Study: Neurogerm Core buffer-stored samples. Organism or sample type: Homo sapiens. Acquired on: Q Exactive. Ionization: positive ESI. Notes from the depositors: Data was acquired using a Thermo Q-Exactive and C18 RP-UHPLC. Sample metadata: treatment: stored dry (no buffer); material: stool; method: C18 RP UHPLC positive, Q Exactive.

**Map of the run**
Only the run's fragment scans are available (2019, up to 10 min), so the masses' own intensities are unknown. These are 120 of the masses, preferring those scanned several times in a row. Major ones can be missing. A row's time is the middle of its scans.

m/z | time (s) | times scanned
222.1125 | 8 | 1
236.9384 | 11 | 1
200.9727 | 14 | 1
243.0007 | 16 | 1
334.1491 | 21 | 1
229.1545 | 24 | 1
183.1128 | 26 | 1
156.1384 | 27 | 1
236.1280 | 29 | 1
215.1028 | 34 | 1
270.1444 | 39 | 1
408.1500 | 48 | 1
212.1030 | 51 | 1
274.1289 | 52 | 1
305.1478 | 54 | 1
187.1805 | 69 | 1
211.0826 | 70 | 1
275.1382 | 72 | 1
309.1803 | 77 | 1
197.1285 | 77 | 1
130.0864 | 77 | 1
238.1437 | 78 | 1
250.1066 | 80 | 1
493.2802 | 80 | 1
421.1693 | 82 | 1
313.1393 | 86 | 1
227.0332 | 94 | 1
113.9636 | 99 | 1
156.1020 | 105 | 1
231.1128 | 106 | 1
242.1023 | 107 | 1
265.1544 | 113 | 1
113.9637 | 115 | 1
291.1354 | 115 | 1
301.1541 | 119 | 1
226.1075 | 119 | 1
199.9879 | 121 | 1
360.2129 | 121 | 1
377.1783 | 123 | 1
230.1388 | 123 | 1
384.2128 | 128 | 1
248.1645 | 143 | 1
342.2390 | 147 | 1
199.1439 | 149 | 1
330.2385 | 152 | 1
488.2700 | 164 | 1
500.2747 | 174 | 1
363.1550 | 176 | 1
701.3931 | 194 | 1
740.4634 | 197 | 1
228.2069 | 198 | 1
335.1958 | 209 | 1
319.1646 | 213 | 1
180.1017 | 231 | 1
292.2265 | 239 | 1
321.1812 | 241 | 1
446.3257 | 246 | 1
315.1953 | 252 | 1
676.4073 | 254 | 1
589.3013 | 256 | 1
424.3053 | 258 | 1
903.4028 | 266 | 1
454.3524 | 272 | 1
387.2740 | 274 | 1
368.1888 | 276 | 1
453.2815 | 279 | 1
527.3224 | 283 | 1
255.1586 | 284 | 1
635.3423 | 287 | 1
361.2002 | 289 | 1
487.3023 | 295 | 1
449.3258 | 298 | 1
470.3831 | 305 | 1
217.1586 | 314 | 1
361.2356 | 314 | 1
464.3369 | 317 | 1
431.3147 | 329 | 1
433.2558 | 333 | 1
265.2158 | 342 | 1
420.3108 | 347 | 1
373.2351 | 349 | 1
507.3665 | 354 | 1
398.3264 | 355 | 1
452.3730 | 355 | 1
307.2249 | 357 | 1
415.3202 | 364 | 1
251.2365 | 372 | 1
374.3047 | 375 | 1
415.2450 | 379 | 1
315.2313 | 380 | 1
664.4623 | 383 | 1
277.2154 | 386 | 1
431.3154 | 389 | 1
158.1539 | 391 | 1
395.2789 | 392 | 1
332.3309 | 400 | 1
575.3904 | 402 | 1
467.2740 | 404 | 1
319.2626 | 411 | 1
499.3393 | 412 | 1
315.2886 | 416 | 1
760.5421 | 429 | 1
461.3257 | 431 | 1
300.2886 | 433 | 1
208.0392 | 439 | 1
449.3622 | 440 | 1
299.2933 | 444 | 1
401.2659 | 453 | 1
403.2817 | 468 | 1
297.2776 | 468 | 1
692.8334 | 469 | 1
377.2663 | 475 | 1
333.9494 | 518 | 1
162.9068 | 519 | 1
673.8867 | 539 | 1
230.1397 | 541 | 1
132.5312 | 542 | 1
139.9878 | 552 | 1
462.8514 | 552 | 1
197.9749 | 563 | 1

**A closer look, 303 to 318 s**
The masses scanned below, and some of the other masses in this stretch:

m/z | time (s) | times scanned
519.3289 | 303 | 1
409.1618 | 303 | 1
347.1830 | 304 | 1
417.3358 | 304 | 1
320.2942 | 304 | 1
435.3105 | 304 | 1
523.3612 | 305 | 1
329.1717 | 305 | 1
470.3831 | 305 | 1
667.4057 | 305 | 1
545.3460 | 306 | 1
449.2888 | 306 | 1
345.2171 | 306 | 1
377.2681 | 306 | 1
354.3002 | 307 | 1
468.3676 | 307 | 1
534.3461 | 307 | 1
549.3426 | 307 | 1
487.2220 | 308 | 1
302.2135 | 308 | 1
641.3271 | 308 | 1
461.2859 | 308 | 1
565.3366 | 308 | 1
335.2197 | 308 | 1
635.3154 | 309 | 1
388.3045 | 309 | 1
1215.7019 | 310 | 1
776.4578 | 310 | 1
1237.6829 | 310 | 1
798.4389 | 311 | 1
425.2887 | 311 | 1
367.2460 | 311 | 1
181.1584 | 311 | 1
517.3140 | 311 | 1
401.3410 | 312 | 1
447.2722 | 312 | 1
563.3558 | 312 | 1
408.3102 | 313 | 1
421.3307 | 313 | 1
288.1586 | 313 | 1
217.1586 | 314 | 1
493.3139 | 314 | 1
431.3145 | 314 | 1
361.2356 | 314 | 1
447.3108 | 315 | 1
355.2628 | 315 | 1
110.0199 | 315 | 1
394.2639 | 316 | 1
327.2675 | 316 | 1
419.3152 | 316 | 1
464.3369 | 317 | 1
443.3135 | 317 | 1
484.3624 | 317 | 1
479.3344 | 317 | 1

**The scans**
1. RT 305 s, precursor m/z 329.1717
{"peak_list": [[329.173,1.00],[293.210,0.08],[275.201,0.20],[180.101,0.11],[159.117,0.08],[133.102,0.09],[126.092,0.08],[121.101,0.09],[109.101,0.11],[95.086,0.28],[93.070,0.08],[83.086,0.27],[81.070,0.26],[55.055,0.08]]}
Precursor loses C8H13NO5 to 126.092. By mass alone: 159.117 C12H15+, 133.102 C10H13+, 126.092 C7H12NO+, 121.101 C9H13+, 109.101 C8H13+, 95.086 C7H11+, 93.070 C7H9+, 83.086 C6H11+, 81.070 C6H9+, 55.055 C4H7+.

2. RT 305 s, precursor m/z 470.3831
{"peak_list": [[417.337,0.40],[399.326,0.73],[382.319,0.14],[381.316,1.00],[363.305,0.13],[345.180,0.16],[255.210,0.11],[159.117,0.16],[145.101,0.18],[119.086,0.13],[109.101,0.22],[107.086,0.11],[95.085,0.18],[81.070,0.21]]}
Ion C27H52NO5+, likely [M+NH4]+ of C27H48O5; structure open. Confidence 0.98. Likely class: Steroids and steroid derivatives.
Possible structures for C27H48O5 [M+NH4]+ (probability):
  5beta-Bufol, CC(CCCC(C)(O)CO)C1CCC2C3C(O)CC4CC(O)CCC4(C)C3CC(O)C12C (14%)
  5b-Cholestane-3a,7a,12a,24,25-pentol, CC(CCC(O)C(C)(C)O)C1CCC2C3C(O)CC4CC(O)CCC4(C)C3CC(O)C12C (8%)
  5b-Cholestane-3a,7a,12a,23R,25-pentol, CC(CC(O)CC(C)(C)O)C1CCC2C3C(O)CC4CC(O)CCC4(C)C3CC(O)C12C (5%)
  5beta-cholestane-3alpha,7alpha,12alpha,24,26-pentol, CC(CO)C(O)CCC(C)C1CCC2C3C(O)CC4CC(O)CCC4(C)C3CC(O)C12C (4%)
  other (69%)
Fragment ions:
  81.070 C6H9+
  95.085 C7H11+
  107.086 C8H11+
  109.101 C8H13+
  119.086 C9H11+
  145.101 C11H13+
  159.117 C12H15+
  255.210 C19H27+
  381.316 C27H41O+
  399.326 C27H43O2+
  417.337 C27H45O3+ (loss of 2 H2O + NH3)

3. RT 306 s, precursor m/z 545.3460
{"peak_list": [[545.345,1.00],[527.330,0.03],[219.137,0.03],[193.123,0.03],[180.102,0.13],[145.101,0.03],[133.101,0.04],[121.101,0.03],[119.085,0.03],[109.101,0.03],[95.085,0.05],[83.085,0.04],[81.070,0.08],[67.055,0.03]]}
By mass alone: 145.101 C11H13+, 133.101 C10H13+, 121.101 C9H13+, 119.085 C9H11+, 109.101 C8H13+, 95.085 C7H11+, 83.085 C6H11+, 81.070 C6H9+, 67.055 C5H7+.

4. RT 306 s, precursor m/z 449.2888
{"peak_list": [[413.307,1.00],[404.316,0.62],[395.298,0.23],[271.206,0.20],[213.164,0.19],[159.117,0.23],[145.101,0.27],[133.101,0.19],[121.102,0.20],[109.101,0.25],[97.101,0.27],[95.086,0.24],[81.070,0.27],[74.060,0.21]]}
By mass alone: 159.117 C12H15+, 145.101 C11H13+, 133.101 C10H13+, 121.102 C9H13+, 109.101 C8H13+, 97.101 C7H13+, 95.086 C7H11+, 81.070 C6H9+, 74.060 C3H8NO+.

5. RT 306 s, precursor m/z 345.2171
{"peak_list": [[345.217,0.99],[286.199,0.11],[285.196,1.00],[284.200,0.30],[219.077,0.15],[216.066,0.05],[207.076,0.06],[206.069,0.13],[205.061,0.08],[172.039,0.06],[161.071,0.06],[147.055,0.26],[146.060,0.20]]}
Ion C20H29N2O3+, likely [M+H]+ of C20H28N2O3; structure open. Confidence 0.86.
Fragment ions:
  146.060 C9H8NO+
  147.055 C8H7N2O+
  161.071 C9H9N2O+
  172.039 C10H6NO2+
  205.061 C10H9N2O3+
  206.069 C10H10N2O3+•
  207.076 C10H11N2O3+
  216.066 C12H10NO3+
  219.077 C11H11N2O3+
  284.200 C19H26NO+ (loss of CH3NO2)
  285.196 C18H25N2O+ (loss of C2H4O2)
  345.217 C20H29N2O3+ precursor

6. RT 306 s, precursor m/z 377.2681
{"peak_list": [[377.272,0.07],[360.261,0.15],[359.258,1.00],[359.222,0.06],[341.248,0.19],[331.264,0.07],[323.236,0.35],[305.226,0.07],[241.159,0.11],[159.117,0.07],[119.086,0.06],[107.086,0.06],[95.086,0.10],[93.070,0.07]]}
The ion is C23H37O4+. Confidence 1.00.
Fragment ions:
  93.070 C7H9+
  95.086 C7H11+
  107.086 C8H11+
  119.086 C9H11+
  159.117 C12H15+
  305.226 C23H29+
  323.236 C23H31O+ (loss of 3 H2O)
  331.264 C22H35O2+ (loss of CH2O2)
  341.248 C23H33O2+ (loss of 2 H2O)
  359.258 C23H35O3+ (loss of H2O)
  377.272 C23H37O4+ precursor

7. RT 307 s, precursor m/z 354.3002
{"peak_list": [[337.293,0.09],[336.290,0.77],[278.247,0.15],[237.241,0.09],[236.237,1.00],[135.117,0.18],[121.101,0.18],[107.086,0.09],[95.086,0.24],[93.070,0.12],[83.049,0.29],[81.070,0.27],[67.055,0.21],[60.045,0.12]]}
Ion C21H40NO3+, likely [M+H]+ of C21H39NO3; structure open. Confidence 0.89.
Fragment ions:
  60.045 C2H6NO+
  67.055 C5H7+
  81.070 C6H9+
  83.049 C5H7O+
  93.070 C7H9+
  95.086 C7H11+
  107.086 C8H11+
  121.101 C9H13+
  135.117 C10H15+
  236.237 C16H30N+
  278.247 C18H32NO+ (loss of C3H8O2)
  336.290 C21H38NO2+ (loss of H2O)

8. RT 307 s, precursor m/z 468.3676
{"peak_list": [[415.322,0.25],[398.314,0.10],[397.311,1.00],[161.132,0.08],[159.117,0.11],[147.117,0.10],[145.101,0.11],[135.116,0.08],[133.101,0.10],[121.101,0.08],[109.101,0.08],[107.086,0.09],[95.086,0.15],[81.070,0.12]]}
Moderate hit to trihydroxycholestanoic acid, CC(CCCC(C)C1CCC2C3C(O)CC4CC(O)CCC4(C)C3CC(O)C12C)C(=O)O; C27H46O5 as [M+NH4]+. The formula is firmer than the structure. The isomer CCC1C(O)C2C(CC(O)C3(C)C(C(C)CC(C)C(=O)O)CCC23)C2(C)CCC(O)CC12 fits about as well. Compound class: Steroids and steroid derivatives.
Fragment ions:
  81.070 C6H9+
  95.086 C7H11+
  107.086 C8H11+
  109.101 C8H13+
  121.101 C9H13+
  133.101 C10H13+
  135.116 C10H15+
  145.101 C11H13+
  147.117 C11H15+
  159.117 C12H15+
  161.132 C12H17+
  397.311 C27H41O2+
  415.322 C27H43O3+ (loss of 2 H2O + NH3)

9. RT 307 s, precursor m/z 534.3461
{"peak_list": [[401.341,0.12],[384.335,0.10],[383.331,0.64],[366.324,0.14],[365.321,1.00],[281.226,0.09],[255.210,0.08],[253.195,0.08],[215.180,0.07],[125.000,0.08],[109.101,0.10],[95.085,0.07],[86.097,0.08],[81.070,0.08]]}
The ion is C27H52NO7S+. A better scan would help confirm this.

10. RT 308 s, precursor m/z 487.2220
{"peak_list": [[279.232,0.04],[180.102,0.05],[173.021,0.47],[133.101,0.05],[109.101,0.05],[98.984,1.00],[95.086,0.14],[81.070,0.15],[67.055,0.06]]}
By mass alone: 109.101 C8H13+, 95.086 C7H11+, 81.070 C6H9+, 67.055 C5H7+.

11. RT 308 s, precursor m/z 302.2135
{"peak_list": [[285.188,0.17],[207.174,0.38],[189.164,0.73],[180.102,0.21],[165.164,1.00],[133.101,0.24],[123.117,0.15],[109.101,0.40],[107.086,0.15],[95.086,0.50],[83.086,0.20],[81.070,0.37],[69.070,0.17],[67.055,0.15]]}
Ion formula probably C16H32NO2S+. Confidence 0.81.
Fragment ions:
  67.055 C5H7+
  69.070 C5H9+
  81.070 C6H9+
  83.086 C6H11+
  95.086 C7H11+
  107.086 C8H11+
  109.101 C8H13+
  123.117 C9H15+
  133.101 C10H13+
  165.164 C12H21+
  189.164 C14H21+
  207.174 C14H23O+
  285.188 C16H29O2S+ (loss of NH3)

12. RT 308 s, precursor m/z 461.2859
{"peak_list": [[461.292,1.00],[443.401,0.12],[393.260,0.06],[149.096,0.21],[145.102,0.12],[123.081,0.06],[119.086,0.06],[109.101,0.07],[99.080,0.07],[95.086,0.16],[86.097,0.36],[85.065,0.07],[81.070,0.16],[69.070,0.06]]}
Tentative formulas, best first: C22H41N2O8+, score 0.13. By mass alone: 149.096 C10H13O+, 145.102 C11H13+, 123.081 C8H11O+, 119.086 C9H11+, 109.101 C8H13+, 95.086 C7H11+, 86.097 C5H12N+, 81.070 C6H9+, 69.070 C5H9+.

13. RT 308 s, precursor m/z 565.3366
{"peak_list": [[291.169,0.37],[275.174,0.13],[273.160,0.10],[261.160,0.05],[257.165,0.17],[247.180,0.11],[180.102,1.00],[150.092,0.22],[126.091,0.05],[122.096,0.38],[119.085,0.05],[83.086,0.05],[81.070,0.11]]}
Ion formula probably C32H45N4O5+. A better scan would help confirm this. Confidence 0.72.
Fragment ions:
  81.070 C6H9+
  83.086 C6H11+
  119.085 C9H11+
  122.096 C8H12N+
  126.091 C7H12NO+
  150.092 C9H12NO+
  180.102 C10H14NO2+
  247.180 C15H23N2O+
  257.165 C16H21N2O+
  261.160 C15H21N2O2+
  273.160 C16H21N2O2+
  275.174 C16H23N2O2+
  291.169 C16H23N2O3+

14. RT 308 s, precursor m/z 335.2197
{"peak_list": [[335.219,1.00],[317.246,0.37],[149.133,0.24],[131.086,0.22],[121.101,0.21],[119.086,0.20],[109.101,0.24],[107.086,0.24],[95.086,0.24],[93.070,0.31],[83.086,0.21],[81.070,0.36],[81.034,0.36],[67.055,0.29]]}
Ion C18H32NaO4+, likely [M+Na]+ of C18H32O4; structure open. Confidence 0.85.
Fragment ions:
  67.055 C5H7+
  81.034 C5H5O+
  81.070 C6H9+
  83.086 C6H11+
  93.070 C7H9+
  95.086 C7H11+
  107.086 C8H11+
  109.101 C8H13+
  119.086 C9H11+
  121.101 C9H13+
  131.086 C10H11+
  149.133 C11H17+
  335.219 C18H32NaO4+ precursor

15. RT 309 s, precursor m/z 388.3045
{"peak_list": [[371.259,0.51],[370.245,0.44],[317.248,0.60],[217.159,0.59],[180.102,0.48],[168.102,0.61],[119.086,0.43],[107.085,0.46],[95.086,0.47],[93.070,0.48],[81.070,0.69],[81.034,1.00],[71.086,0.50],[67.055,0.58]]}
The ion is C21H42NO5+. Confidence 0.96. Likely class: Fatty Acyls.
Fragment ions:
  67.055 C5H7+
  71.086 C5H11+
  81.034 C5H5O+
  81.070 C6H9+
  93.070 C7H9+
  95.086 C7H11+
  107.085 C8H11+
  119.086 C9H11+
  168.102 C9H14NO2+
  180.102 C10H14NO2+
  317.248 C21H33O2+

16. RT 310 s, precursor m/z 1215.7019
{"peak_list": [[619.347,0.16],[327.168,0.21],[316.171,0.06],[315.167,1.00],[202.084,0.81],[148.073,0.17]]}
Ion formula probably C66H96N8NaO12+. Confidence 0.88. Likely class: Tetrapyrroles and derivatives.
Fragment ions:
  148.073 C7H11NNaO+

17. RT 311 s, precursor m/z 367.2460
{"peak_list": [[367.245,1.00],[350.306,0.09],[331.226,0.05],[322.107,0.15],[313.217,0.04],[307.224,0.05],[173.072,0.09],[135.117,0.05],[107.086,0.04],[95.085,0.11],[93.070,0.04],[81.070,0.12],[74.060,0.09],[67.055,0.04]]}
Precursor loses 2 H2O to 331.226, C2H4O2 to 307.224. By mass alone: 135.117 C10H15+, 107.086 C8H11+, 95.085 C7H11+, 93.070 C7H9+, 81.070 C6H9+, 74.060 C3H8NO+, 67.055 C5H7+.

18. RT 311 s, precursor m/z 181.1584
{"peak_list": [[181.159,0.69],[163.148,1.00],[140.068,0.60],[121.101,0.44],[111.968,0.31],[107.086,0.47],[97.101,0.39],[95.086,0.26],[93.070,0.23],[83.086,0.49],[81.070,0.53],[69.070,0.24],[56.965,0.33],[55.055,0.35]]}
Precursor loses H2O to 163.148. By mass alone: 163.148 C12H19+, 121.101 C9H13+, 107.086 C8H11+, 97.101 C7H13+, 95.086 C7H11+, 93.070 C7H9+, 83.086 C6H11+, 81.070 C6H9+, 69.070 C5H9+, 55.055 C4H7+.

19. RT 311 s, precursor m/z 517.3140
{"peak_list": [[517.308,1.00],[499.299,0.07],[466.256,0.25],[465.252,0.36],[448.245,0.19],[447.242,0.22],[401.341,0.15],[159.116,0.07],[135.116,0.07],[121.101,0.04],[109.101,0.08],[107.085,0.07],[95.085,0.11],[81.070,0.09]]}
By mass alone: 135.116 C10H15+, 121.101 C9H13+, 109.101 C8H13+, 107.085 C8H11+, 95.085 C7H11+, 81.070 C6H9+.

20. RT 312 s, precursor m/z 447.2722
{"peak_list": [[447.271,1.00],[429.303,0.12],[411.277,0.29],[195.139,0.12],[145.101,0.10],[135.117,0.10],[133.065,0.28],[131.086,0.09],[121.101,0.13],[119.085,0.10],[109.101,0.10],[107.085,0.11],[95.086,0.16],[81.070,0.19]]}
Ion formula probably C24H40NaO6+. A better scan would help confirm this. Confidence 0.81.
Fragment ions:
  81.070 C6H9+
  95.086 C7H11+
  107.085 C8H11+
  109.101 C8H13+
  119.085 C9H11+
  121.101 C9H13+
  131.086 C10H11+
  133.065 C9H9O+
  135.117 C10H15+
  145.101 C11H13+
  195.139 C12H19O2+
  447.271 C24H40NaO6+ precursor

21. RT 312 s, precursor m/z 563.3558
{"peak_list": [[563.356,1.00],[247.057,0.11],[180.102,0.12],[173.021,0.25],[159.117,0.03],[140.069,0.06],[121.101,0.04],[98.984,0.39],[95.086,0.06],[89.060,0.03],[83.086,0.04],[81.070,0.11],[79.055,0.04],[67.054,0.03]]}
By mass alone: 159.117 C12H15+, 121.101 C9H13+, 95.086 C7H11+, 89.060 C4H9O2+, 83.086 C6H11+, 81.070 C6H9+, 79.055 C6H7+, 67.054 C5H7+.

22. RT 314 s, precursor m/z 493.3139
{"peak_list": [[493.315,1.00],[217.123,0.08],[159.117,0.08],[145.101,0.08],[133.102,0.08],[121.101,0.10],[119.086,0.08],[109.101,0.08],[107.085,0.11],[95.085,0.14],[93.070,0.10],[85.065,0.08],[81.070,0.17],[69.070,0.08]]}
Ion formula probably C28H45O7+. A better scan would help confirm this. Confidence 0.74.
Fragment ions:
  69.070 C5H9+
  81.070 C6H9+
  85.065 C5H9O+
  93.070 C7H9+
  95.085 C7H11+
  107.085 C8H11+
  109.101 C8H13+
  119.086 C9H11+
  121.101 C9H13+
  133.102 C10H13+
  145.101 C11H13+
  159.117 C12H15+
  217.123 C14H17O2+
  493.315 C28H45O7+ precursor

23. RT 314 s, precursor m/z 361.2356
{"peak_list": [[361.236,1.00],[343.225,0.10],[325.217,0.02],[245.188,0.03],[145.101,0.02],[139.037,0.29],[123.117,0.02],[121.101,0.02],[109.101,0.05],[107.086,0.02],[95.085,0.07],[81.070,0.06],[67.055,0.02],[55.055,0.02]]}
Ion formula probably C22H33O4+. A better scan would help confirm this.

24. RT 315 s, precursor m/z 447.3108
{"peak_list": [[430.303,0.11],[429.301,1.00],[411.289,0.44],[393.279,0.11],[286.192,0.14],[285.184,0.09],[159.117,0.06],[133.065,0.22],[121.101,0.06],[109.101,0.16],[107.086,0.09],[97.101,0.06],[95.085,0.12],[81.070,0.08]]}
The ion is C27H43O5+. Confidence 1.00. Likely class: Steroids and steroid derivatives.
Fragment ions:
  81.070 C6H9+
  95.085 C7H11+
  97.101 C7H13+
  107.086 C8H11+
  109.101 C8H13+
  121.101 C9H13+
  133.065 C9H9O+
  159.117 C12H15+
  285.184 C19H25O2+
  286.192 C19H26O2+•
  393.279 C27H37O2+ (loss of 3 H2O)
  411.289 C27H39O3+ (loss of 2 H2O)
  429.301 C27H41O4+ (loss of H2O)

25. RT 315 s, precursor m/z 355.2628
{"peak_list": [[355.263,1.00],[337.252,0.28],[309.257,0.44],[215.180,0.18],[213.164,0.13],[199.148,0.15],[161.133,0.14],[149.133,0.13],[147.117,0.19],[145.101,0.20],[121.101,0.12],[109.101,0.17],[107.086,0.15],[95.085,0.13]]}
The ion is C24H35O2+. Confidence 1.00. Likely class: Steroids and steroid derivatives.
Fragment ions:
  95.085 C7H11+
  107.086 C8H11+
  109.101 C8H13+
  121.101 C9H13+
  145.101 C11H13+
  147.117 C11H15+
  149.133 C11H17+
  161.133 C12H17+
  199.148 C15H19+
  213.164 C16H21+
  215.180 C16H23+
  309.257 C23H33+ (loss of CH2O2)
  337.252 C24H33O+ (loss of H2O)
  355.263 C24H35O2+ precursor

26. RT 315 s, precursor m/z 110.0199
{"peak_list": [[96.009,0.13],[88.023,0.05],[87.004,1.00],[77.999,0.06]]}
Reads as inorganic or metal-containing ion. Confidence 0.92.

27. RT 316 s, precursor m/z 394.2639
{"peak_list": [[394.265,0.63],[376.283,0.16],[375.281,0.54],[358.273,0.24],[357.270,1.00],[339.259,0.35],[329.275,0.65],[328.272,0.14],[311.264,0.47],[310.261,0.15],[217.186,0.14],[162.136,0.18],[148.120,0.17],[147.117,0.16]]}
By mass alone: 147.117 C11H15+.

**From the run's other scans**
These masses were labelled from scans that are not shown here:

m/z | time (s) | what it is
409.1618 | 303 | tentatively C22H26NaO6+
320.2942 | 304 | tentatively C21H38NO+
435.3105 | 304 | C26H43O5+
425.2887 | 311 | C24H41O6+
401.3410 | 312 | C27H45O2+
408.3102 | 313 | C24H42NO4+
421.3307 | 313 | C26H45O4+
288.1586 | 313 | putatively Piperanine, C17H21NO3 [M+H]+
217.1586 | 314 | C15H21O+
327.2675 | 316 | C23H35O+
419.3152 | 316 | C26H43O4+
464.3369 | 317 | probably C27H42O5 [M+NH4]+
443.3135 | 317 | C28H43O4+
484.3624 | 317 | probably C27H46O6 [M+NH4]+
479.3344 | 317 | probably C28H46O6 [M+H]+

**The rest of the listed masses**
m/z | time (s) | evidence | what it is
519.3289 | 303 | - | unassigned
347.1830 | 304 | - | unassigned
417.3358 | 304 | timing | probably [M+H-2H2O]+ of the molecule that gives 470.3831 (C27H48O5)
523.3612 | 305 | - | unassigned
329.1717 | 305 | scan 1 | unassigned
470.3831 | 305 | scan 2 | probably C27H48O5 [M+NH4]+
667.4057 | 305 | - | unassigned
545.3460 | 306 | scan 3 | unassigned
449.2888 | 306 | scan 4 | unassigned
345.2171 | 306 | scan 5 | probably C20H28N2O3 [M+H]+
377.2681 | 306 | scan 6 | C23H37O4+
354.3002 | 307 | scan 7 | probably C21H39NO3 [M+H]+
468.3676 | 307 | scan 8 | tentatively trihydroxycholestanoic acid or an isomer, C27H46O5 [M+NH4]+
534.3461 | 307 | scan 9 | probably C27H52NO7S+
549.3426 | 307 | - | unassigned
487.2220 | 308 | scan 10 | unassigned
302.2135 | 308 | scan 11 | tentatively C16H32NO2S+
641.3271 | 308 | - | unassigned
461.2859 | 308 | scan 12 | unassigned
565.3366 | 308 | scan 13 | tentatively C32H45N4O5+
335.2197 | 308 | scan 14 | probably C18H32O4 [M+Na]+
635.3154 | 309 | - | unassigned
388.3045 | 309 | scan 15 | C21H42NO5+
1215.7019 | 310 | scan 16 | tentatively C66H96N8NaO12+
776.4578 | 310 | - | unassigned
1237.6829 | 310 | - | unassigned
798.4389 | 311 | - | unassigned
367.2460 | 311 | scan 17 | unassigned
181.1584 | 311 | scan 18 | unassigned
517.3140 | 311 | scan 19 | unassigned
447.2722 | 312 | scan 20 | tentatively C24H40NaO6+
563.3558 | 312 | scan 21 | unassigned
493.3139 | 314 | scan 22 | tentatively C28H45O7+
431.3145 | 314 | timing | probably [M+H-2H2O]+ of the molecule that gives 484.3624 (C27H46O6)
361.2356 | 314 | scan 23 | tentatively C22H33O4+
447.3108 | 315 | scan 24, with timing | probably [M+H]+ of the molecule that gives 464.3369 (C27H42O5)
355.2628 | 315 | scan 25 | C24H35O2+
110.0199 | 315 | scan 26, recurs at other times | probably an inorganic or metal-containing ion (perhaps background, or a peak's tail)
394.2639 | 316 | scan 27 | unassigned

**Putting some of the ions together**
- At 305 s, 2 masses probably come from one molecule, C27H48O5: 470.3831 [M+NH4]+ and 417.3358 [M+H-2H2O]+.
- At 317 s, 2 masses probably come from one molecule, C27H42O5: 464.3369 [M+NH4]+ and 447.3108 [M+H]+.
- At 317 s, 2 masses probably come from one molecule, C27H46O6: 484.3624 [M+NH4]+ and 431.3145 [M+H-2H2O]+.